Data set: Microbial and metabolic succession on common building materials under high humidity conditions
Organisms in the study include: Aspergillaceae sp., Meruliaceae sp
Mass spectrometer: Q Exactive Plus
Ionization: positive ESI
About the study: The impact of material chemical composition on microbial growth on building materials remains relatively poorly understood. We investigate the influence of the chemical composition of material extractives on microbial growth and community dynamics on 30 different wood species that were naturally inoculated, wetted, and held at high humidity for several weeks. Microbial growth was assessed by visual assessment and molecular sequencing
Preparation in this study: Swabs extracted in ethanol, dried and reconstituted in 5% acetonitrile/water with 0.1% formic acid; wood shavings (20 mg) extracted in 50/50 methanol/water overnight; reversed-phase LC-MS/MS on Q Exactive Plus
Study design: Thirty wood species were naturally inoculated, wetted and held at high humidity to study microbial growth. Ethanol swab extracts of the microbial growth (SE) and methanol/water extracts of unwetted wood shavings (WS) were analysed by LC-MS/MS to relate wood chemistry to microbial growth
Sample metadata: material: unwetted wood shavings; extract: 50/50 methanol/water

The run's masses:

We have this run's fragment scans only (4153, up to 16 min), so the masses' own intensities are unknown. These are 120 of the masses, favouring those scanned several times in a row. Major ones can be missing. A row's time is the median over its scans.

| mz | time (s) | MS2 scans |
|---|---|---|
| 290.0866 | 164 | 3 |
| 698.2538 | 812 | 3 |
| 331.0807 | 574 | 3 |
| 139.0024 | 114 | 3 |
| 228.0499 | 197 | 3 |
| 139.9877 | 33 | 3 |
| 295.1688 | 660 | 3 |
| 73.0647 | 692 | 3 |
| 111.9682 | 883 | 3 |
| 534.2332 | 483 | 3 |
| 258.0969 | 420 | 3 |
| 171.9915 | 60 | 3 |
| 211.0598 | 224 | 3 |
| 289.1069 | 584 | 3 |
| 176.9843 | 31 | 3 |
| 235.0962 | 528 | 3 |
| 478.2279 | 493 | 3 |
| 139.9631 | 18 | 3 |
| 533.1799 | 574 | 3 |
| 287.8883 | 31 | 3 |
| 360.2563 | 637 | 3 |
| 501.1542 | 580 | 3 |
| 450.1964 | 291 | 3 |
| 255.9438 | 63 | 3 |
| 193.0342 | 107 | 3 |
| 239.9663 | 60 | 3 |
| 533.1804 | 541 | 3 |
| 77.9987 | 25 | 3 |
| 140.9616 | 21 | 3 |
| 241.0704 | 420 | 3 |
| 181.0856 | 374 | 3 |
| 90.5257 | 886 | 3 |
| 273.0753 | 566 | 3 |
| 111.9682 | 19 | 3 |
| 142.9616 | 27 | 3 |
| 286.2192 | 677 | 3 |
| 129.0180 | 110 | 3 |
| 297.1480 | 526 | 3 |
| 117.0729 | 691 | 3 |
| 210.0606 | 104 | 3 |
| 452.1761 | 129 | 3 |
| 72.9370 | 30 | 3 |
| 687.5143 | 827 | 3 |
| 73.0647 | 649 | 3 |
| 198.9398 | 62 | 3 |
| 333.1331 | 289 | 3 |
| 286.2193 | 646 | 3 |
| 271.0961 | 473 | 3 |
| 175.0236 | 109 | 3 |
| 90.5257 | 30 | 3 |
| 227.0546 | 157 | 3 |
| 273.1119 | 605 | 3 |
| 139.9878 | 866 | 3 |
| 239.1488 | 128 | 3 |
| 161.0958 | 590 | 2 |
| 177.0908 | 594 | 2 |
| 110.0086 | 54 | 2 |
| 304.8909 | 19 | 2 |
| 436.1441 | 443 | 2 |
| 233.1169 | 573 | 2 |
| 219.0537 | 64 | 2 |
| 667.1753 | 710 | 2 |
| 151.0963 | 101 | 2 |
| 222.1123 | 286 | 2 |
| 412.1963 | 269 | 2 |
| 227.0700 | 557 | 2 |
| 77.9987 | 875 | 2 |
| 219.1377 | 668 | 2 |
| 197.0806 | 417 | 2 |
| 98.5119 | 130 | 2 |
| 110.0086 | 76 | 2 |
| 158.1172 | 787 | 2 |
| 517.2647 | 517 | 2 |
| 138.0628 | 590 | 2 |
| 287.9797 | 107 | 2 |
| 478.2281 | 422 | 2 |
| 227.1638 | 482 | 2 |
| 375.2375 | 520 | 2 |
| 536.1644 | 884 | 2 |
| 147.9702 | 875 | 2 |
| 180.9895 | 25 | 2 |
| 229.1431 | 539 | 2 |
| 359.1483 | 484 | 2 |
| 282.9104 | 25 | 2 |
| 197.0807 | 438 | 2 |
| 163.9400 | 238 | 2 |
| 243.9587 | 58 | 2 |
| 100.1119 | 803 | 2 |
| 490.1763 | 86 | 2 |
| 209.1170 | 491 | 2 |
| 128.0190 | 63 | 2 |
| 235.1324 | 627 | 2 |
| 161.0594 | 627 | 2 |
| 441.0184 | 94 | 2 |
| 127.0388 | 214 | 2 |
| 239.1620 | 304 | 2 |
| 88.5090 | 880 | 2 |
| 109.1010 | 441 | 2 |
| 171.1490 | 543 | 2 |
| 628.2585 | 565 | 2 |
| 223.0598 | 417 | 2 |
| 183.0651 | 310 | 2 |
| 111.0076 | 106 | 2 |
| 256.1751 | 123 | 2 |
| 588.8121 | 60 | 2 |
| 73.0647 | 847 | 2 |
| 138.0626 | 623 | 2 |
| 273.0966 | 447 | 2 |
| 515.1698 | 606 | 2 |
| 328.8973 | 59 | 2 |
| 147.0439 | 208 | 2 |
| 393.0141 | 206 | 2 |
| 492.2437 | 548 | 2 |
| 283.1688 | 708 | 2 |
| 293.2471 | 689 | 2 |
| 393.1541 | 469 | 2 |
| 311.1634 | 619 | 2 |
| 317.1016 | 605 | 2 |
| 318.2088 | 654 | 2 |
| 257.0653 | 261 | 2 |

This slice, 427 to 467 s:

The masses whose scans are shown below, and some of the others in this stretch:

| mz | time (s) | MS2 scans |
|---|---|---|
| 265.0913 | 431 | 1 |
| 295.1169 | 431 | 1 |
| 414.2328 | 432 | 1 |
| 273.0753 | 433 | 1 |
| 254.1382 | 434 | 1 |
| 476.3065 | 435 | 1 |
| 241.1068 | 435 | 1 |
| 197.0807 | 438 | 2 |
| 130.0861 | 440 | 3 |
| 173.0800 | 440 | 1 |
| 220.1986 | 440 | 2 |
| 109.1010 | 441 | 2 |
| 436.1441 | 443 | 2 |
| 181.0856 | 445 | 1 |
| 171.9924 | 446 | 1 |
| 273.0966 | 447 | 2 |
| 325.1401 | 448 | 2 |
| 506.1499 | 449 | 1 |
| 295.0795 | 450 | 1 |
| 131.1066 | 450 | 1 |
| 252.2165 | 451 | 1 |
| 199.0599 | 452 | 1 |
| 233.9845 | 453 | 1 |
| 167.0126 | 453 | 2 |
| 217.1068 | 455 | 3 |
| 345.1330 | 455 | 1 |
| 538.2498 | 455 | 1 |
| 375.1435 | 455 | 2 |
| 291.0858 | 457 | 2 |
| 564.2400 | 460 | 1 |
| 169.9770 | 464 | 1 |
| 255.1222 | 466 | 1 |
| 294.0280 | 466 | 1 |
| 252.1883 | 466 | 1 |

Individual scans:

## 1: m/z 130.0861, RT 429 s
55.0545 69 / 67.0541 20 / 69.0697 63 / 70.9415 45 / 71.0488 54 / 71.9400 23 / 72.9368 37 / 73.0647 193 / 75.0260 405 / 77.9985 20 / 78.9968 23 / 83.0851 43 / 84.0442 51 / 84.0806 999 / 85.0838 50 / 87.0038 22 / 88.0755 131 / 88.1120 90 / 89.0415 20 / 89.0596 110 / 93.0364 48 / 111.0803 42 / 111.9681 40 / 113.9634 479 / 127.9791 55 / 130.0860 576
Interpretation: C6H12NO2+; most likely C6H11NO2 as [M+H]+. No structure assigned. Confidence 0.96.
Candidates for C6H11NO2 [M+H]+, with the chance of each: 0.11 Pipecolic acid, O=C(O)C1CCCCN1; 0.04 cycloleucine, NC1(C(=O)O)CCCC1; 0.85 other
Assigned peaks: 130.0860 precursor; 89.0596 C4H9O2+ loss of C2H3N; 88.0755 C4H10NO+ loss of C2H2O; 84.0806 C5H10N+ loss of CH2O2; 84.0442 C4H6NO+ loss of C2H6O; 73.0647 C4H9O+ loss of C2H3NO; 71.0488 C4H7O+ loss of C2H5NO; 69.0697 C5H9+ loss of CH3NO2; 55.0545 C4H7+ loss of C2H5NO2

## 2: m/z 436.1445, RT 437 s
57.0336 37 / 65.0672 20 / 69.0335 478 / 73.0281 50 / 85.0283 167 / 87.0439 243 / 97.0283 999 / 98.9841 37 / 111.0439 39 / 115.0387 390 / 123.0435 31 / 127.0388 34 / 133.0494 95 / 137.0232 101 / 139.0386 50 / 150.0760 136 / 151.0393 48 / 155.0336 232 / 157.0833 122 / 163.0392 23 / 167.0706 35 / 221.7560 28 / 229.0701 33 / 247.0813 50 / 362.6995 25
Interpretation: The ion is C17H26NO12+. Confidence 0.99.
Assigned peaks: 247.0813 C10H15O7+; 155.0336 C7H7O4+; 151.0393 C8H7O3+; 150.0760 C5H12NO4+; 139.0386 C7H7O3+; 137.0232 C7H5O3+; 133.0494 C5H9O4+; 115.0387 C5H7O3+; 97.0283 C5H5O2+; 87.0439 C4H7O2+; 85.0283 C4H5O2+; 73.0281 C3H5O2+; 69.0335 C4H5O+

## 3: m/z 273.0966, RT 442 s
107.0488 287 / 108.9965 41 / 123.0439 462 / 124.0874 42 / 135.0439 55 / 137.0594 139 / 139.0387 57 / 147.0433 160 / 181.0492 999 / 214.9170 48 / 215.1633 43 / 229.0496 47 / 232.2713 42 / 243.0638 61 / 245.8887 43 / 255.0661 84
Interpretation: Tentative composition C12H17O7+. Confidence 0.89.
Candidates for C12H16O7 [M+H]+, with the chance of each: 0.05 COC(=O)C1C2CCC(COC(C)=O)(O2)C1C(=O)O; 0.05 COc1cc(C(=O)C(O)C(O)CO)cc(OC)c1O; 0.90 other
Assigned peaks: 181.0492 C9H9O4+ loss of C3H8O3; 147.0433 C9H7O2+; 139.0387 C7H7O3+; 137.0594 C8H9O2+; 135.0439 C8H7O2+; 123.0439 C7H7O2+; 107.0488 C7H7O+

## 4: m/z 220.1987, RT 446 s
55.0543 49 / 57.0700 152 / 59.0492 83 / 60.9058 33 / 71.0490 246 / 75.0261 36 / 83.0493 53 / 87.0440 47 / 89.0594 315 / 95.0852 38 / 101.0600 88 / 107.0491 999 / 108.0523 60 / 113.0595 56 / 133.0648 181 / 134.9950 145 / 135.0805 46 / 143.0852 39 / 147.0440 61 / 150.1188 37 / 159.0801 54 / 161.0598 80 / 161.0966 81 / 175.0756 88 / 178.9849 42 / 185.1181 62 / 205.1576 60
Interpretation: Tentative composition C12H27O3+. The selected precursor is its M+1 isotope peak.

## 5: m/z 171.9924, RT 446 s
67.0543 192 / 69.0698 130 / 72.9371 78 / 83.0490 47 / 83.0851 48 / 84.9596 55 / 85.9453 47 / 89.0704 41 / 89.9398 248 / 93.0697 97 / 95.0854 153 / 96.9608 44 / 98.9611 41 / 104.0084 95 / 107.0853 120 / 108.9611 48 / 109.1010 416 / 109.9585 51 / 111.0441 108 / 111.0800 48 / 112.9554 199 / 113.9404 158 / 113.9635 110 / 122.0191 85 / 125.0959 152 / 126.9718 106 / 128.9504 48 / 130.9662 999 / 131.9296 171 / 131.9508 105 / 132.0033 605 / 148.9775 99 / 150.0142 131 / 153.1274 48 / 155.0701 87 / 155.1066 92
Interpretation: Precursor loses CH3NO to 126.9718. No confident formula. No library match.

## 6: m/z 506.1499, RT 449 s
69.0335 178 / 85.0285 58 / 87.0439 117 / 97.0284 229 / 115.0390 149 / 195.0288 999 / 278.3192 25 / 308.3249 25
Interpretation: Tentative composition C20H28NO14+. Confidence 0.87.
Assigned peaks: 195.0288 C9H7O5+; 115.0390 C5H7O3+; 97.0284 C5H5O2+; 87.0439 C4H7O2+; 85.0285 C4H5O2+; 69.0335 C4H5O+

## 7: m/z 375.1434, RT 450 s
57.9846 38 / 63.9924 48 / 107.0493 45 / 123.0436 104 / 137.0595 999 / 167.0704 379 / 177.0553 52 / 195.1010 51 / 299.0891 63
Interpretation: C20H23O7+; most likely C20H22O7 as [M+H]+. No structure assigned. Confidence 0.98.
Assigned peaks: 195.1010 C11H15O3+; 177.0553 C10H9O3+; 167.0704 C9H11O3+; 137.0595 C8H9O2+; 123.0436 C7H7O2+; 107.0493 C7H7O+

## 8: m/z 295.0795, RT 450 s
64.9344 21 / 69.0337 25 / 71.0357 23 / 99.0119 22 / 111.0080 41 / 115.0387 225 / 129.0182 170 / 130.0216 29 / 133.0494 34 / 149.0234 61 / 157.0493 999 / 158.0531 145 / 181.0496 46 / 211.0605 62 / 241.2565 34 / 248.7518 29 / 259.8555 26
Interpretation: Tentative composition C14H15O7+. Confidence 0.89.
Assigned peaks: 211.0605 C10H11O5+ loss of C4H4O2; 181.0496 C9H9O4+; 157.0493 C7H9O4+; 149.0234 C8H5O3+; 129.0182 C5H5O4+; 115.0387 C5H7O3+; 111.0080 C5H3O3+

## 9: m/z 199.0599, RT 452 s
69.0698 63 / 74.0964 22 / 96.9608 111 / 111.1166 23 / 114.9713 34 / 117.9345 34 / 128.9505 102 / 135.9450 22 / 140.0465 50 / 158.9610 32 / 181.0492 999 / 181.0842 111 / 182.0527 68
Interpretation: C9H11O5+; most likely C9H10O5 as [M+H]+. No structure assigned. Confidence 0.99. Class: Benzene and substituted derivatives.
Assigned peaks: 181.0492 C9H9O4+ loss of H2O; 69.0698 C5H9+

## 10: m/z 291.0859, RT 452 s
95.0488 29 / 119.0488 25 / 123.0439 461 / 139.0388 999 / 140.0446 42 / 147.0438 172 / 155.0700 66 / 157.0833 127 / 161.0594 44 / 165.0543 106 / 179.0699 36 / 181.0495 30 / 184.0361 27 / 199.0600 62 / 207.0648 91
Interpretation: [M+H]+ of epicatechin (C15H14O6); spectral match. Oc1cc(O)c2c(c1)OC(c1ccc(O)c(O)c1)C(O)C2 The spectrum does not separate it from 3`,4,4`,5,7-Pentahydroxyflavan (Oc1cc(O)c2c(c1)OC(c1ccc(O)c(O)c1)CC2O). Class: Phenylpropanoids and polyketides / Flavonoids.
Assigned peaks: 207.0648 C11H11O4+ loss of C4H4O2; 181.0495 C9H9O4+; 179.0699 C10H11O3+; 165.0543 C9H9O3+; 161.0594 C10H9O2+; 147.0438 C9H7O2+; 139.0388 C7H7O3+; 123.0439 C7H7O2+; 119.0488 C8H7O+; 95.0488 C6H7O+

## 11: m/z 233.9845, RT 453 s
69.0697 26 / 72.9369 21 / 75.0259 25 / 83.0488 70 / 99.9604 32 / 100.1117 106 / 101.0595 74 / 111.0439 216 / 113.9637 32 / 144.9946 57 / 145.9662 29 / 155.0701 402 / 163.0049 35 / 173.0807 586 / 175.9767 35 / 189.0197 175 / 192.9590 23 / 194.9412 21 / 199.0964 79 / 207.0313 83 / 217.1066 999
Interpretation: No confident formula. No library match.

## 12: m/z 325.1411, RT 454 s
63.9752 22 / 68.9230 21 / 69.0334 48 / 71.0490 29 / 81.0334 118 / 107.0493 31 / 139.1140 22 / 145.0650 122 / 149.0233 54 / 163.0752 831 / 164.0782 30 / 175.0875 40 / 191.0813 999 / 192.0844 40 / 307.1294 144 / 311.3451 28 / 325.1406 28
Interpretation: Tentative composition C15H21N2O6+. This scan alone may not settle the call. Confidence 0.67.
Assigned peaks: 325.1406 precursor; 307.1294 C15H19N2O5+ loss of H2O; 191.0813 C10H11N2O2+; 163.0752 C10H11O2+; 149.0233 C8H5O3+; 145.0650 C10H9O+; 81.0334 C5H5O+; 69.0334 C4H5O+

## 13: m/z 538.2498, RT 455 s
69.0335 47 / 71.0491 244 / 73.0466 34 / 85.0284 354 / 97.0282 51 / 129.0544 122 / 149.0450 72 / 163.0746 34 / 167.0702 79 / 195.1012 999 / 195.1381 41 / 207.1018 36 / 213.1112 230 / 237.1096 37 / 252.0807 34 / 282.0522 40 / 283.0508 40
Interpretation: C23H40NO13+; most likely C23H36O13 as [M+NH4]+. No structure assigned. Confidence 0.98.
Assigned peaks: 213.1112 C11H17O4+; 195.1381 C12H19O2+; 195.1012 C11H15O3+; 167.0702 C9H11O3+; 149.0450 C5H9O5+; 129.0544 C6H9O3+; 97.0282 C5H5O2+; 85.0284 C4H5O2+; 71.0491 C4H7O+; 69.0335 C4H5O+

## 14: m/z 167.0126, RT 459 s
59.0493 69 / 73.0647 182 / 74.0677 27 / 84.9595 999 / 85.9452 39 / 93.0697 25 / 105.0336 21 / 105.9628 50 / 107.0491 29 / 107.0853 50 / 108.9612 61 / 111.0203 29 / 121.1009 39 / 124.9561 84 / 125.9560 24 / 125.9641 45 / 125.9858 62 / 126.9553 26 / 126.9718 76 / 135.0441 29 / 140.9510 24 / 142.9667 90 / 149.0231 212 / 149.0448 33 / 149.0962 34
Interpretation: Fragments with one fitting formula: 59.0493 C3H7O+. No confident formula. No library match.

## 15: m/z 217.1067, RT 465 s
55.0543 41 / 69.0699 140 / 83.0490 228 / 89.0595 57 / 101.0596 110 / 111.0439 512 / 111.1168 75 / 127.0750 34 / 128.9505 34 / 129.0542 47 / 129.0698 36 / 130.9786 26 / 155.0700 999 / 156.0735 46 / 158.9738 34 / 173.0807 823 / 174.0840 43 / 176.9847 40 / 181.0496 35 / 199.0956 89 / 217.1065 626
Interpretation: The ion is C10H17O5+. Confidence 0.99.
Assigned peaks: 217.1065 precursor; 199.0956 C10H15O4+ loss of H2O; 173.0807 C8H13O4+ loss of C2H4O; 155.0700 C8H11O3+ loss of C2H6O2; 129.0542 C6H9O3+ loss of C4H8O2; 111.1168 C8H15+; 111.0439 C6H7O2+; 101.0596 C5H9O2+; 89.0595 C4H9O2+; 83.0490 C5H7O+; 69.0699 C5H9+; 55.0543 C4H7+

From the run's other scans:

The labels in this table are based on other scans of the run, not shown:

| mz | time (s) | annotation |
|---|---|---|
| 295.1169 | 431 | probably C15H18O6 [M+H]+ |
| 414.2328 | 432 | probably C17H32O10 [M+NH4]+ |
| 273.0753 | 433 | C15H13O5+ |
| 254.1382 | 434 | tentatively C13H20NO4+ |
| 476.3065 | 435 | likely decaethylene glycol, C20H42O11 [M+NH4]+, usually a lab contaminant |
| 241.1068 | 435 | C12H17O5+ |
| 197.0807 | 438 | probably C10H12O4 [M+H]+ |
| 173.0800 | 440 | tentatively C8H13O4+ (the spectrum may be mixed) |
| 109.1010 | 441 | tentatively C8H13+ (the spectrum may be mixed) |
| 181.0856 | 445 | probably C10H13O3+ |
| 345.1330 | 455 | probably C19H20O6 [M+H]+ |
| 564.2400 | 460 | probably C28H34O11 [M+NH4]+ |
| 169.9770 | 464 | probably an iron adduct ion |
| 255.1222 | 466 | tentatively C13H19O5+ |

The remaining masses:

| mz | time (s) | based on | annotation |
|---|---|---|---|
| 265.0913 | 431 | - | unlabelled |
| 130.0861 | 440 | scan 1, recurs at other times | probably C6H11NO2 [M+H]+ (perhaps background, or a peak's tail) |
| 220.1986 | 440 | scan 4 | perhaps an isotope peak of C12H27O3+ |
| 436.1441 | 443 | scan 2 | C17H26NO12+ |
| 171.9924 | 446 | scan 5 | unlabelled |
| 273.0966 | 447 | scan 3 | tentatively C12H17O7+ |
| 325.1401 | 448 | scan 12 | tentatively C15H21N2O6+ |
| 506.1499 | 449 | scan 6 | tentatively C20H28NO14+ |
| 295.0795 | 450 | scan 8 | tentatively C14H15O7+ |
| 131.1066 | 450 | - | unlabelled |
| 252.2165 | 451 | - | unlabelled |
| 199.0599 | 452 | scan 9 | probably C9H10O5 [M+H]+ |
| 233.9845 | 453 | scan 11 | unlabelled |
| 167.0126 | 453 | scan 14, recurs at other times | unlabelled (perhaps background, or a peak's tail) |
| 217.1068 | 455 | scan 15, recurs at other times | C10H17O5+ (perhaps background, or a peak's tail) |
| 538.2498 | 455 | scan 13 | probably C23H36O13 [M+NH4]+ |
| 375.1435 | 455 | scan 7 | probably C20H22O7 [M+H]+ |
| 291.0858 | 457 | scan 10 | putatively epicatechin or an isomer, C15H14O6 [M+H]+ |
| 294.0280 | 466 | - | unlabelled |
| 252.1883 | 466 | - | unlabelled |